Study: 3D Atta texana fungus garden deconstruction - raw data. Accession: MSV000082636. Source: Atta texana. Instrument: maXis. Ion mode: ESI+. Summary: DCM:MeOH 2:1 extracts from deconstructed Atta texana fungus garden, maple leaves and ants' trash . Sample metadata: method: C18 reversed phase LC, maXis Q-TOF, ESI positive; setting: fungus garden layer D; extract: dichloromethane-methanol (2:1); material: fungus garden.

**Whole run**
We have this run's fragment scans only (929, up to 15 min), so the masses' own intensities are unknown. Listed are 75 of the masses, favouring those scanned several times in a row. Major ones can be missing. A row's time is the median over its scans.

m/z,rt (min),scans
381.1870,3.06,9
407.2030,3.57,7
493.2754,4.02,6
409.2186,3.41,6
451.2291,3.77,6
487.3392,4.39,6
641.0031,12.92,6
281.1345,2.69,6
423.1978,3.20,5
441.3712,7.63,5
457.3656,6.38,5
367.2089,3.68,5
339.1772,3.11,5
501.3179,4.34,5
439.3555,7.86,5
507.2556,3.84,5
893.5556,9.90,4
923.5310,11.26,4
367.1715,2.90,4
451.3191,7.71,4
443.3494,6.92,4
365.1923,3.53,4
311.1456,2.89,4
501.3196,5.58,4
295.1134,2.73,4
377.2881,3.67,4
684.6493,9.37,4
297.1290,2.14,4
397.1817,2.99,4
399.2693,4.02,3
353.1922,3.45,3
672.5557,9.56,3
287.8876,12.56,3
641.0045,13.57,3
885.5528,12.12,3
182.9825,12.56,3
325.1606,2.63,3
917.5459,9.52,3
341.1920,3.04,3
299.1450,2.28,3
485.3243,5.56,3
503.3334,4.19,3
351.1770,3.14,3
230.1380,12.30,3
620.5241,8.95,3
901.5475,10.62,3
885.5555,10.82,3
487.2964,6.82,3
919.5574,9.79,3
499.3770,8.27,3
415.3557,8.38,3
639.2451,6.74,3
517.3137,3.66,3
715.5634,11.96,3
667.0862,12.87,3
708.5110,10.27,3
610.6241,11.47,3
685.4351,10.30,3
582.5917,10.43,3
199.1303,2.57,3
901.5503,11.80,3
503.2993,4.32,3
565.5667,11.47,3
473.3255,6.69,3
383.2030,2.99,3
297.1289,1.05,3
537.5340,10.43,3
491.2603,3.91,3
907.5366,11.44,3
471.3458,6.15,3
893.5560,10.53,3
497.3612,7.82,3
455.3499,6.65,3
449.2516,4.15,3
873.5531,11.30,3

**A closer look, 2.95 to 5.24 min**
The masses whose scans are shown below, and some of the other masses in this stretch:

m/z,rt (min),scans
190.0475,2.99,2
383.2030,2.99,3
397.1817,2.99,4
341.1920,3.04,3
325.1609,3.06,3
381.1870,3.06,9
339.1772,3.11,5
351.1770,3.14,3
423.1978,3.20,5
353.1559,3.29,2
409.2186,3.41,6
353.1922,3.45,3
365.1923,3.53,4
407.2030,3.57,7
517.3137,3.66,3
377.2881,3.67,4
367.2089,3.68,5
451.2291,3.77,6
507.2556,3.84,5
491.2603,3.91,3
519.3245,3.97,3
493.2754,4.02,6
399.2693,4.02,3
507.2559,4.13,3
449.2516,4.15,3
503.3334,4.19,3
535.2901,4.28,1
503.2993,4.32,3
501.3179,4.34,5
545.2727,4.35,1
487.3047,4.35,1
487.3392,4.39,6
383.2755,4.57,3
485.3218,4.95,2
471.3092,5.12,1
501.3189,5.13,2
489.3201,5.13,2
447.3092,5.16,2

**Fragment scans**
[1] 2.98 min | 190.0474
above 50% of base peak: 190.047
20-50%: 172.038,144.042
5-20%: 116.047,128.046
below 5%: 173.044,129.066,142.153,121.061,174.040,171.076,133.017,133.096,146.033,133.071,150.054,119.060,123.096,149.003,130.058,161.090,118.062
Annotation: Tentative composition C8H9NNaO3+. A better scan would help confirm this. Estimated probability 0.84.
Fragment ions: 116.047 C6H7NNa+; 118.062 C6H9NNa+; 128.046 C7H7NNa+; 144.042 C7H7NNaO+; 150.054 C8H8NO2+; 172.038 C8H7NNaO2+; 190.047 C8H9NNaO3+ precursor
Structure candidates for C8H9NO3 [M+Na]+, most likely first: 0.34 Glycin, O=C(O)CNc1ccc(O)cc1; 0.66 other

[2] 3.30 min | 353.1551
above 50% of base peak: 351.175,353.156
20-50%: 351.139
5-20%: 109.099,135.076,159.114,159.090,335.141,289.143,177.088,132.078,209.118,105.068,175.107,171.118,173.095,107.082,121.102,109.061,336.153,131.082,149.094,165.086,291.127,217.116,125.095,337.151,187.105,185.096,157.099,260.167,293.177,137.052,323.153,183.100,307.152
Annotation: Tentative composition C16H26NaO7+. A better scan would help confirm this.

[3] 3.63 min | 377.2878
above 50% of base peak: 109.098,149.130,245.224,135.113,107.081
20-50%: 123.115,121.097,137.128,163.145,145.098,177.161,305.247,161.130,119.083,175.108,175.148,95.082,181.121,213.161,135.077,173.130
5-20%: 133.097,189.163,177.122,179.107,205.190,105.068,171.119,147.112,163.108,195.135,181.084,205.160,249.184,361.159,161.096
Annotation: By mass alone: 163.108 C6H15N2O3+, 147.112 C6H15N2O2+, 133.097 C5H13N2O2+, 107.081 C3H11N2O2+. No confident formula. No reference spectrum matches.

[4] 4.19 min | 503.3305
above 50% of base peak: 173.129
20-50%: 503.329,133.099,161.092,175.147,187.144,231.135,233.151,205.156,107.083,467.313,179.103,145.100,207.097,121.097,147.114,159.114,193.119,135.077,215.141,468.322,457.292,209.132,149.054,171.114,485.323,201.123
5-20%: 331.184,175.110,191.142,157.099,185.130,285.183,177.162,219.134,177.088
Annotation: Tentative composition C28H48NaO6+. A better scan would help confirm this. Estimated probability 0.74.
Fragment ions: 135.077 C7H12NaO+; 145.100 C11H13+; 175.147 C13H19+; 177.088 C9H14NaO2+; 193.119 C10H18NaO2+; 205.156 C12H22NaO+; 209.132 C16H17+; 215.141 C13H20NaO+; 219.134 C12H20NaO2+; 231.135 C13H20NaO2+; 233.151 C13H22NaO2+; 285.183 C17H26NaO2+; 457.292 C26H42NaO5+; 485.323 C28H46NaO5+; 503.329 C28H48NaO6+ precursor

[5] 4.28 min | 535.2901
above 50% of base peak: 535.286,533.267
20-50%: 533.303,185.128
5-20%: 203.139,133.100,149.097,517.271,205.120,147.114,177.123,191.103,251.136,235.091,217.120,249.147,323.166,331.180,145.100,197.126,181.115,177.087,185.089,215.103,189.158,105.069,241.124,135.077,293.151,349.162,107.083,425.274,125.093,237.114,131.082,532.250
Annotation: By mass alone: 149.097 C10H13O+. No confident formula. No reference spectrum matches.

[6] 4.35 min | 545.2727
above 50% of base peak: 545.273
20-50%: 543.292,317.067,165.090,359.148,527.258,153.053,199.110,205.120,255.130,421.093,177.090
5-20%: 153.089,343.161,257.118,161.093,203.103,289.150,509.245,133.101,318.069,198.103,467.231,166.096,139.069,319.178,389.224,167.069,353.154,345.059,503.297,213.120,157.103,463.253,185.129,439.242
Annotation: Tentative composition C30H41O9+. A better scan would help confirm this.

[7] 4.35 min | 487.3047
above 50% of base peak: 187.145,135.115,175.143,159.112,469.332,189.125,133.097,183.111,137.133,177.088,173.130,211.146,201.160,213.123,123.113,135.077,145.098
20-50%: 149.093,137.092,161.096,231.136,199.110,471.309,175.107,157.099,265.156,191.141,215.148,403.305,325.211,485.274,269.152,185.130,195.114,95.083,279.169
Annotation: The ion is C29H43O6+. A better scan would help confirm this. Some main peaks are unassigned, so the spectrum may be mixed.

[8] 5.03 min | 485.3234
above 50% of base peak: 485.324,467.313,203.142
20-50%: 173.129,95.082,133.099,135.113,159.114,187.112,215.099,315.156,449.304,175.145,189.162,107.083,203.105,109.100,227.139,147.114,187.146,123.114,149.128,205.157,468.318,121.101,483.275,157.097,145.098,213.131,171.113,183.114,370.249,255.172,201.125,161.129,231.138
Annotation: The ion is C30H45O5+. A better scan would help confirm this. Some main peaks are unassigned, so the spectrum may be mixed.

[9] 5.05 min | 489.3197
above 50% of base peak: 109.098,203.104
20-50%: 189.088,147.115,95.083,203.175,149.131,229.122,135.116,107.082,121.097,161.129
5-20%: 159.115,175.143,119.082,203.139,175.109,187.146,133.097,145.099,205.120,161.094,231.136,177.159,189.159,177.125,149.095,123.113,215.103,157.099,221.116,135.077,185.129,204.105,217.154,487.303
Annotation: Tentative composition C29H45O6+. A better scan would help confirm this. Some main peaks are unassigned, so the spectrum may be mixed.

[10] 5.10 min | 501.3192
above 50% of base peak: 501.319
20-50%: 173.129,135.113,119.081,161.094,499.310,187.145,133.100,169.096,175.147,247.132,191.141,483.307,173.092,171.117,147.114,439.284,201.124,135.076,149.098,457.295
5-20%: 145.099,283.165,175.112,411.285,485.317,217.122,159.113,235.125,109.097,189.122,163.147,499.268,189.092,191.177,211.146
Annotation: The ion is C30H45O6+. A better scan would help confirm this. Some main peaks are unassigned, so the spectrum may be mixed.

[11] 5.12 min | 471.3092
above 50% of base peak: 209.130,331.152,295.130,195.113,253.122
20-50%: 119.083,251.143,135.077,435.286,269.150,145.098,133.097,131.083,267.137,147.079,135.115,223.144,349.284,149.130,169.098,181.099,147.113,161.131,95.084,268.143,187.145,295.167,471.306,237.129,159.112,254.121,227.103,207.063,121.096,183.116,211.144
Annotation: The ion is C29H43O5+. A better scan would help confirm this. Some main peaks are unassigned, so the spectrum may be mixed.

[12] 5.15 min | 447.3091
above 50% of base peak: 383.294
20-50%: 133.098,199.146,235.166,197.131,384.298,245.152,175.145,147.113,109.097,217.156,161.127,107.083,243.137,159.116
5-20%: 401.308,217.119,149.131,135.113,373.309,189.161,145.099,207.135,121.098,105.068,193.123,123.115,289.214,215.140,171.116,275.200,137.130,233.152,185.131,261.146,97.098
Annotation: The ion is C27H43O5+. A better scan would help confirm this. Some main peaks are unassigned, so the spectrum may be mixed.

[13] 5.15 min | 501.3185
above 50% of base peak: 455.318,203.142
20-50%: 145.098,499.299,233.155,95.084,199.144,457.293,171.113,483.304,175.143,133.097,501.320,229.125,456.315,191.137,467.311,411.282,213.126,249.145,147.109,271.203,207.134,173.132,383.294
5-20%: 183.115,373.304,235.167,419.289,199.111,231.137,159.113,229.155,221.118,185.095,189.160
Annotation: Tentative composition C28H46NaO6+.

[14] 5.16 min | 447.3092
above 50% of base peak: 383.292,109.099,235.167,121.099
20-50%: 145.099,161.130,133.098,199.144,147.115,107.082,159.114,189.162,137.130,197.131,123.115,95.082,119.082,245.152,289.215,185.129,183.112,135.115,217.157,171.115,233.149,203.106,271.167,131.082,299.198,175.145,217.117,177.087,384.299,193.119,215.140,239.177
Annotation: The ion is C27H43O5+. A better scan would help confirm this. Some main peaks are unassigned, so the spectrum may be mixed.

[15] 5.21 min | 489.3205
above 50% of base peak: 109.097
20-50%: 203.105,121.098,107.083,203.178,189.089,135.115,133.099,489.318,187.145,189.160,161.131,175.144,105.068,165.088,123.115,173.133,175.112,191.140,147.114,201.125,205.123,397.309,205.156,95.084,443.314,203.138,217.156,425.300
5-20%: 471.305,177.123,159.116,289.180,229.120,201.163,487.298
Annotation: Tentative composition C29H45O6+. A better scan would help confirm this. Some main peaks are unassigned, so the spectrum may be mixed.

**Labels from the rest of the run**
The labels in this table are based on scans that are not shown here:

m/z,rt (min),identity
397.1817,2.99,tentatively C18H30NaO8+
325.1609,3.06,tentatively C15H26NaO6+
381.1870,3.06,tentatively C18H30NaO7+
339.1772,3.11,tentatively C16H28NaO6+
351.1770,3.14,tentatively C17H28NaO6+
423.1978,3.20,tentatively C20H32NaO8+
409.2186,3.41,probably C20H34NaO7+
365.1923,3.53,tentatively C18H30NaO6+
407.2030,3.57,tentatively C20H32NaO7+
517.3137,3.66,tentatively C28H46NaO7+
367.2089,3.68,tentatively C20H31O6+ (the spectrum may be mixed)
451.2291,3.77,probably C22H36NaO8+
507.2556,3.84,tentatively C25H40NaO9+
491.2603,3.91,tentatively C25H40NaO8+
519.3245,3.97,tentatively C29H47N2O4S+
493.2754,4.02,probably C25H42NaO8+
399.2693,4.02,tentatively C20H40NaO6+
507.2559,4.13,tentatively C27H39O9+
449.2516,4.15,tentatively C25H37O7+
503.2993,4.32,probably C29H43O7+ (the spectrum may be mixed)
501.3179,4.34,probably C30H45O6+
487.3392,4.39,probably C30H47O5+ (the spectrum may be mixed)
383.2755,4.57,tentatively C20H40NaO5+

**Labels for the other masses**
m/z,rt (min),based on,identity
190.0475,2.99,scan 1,tentatively C8H9NNaO3+
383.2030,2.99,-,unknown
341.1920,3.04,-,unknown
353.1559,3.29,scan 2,tentatively C16H26NaO7+
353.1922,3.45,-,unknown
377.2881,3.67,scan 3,unknown
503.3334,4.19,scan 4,tentatively C28H48NaO6+
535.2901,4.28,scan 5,unknown
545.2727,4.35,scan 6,tentatively C30H41O9+
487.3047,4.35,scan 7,probably C29H43O6+ (the spectrum may be mixed)
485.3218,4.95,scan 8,probably C30H45O5+ (the spectrum may be mixed)
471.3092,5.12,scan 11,probably C29H43O5+ (the spectrum may be mixed)
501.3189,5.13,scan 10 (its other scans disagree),probably C30H45O6+ (the spectrum may be mixed)
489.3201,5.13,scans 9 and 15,tentatively C29H45O6+ (the spectrum may be mixed)
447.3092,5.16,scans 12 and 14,probably C27H43O5+ (the spectrum may be mixed)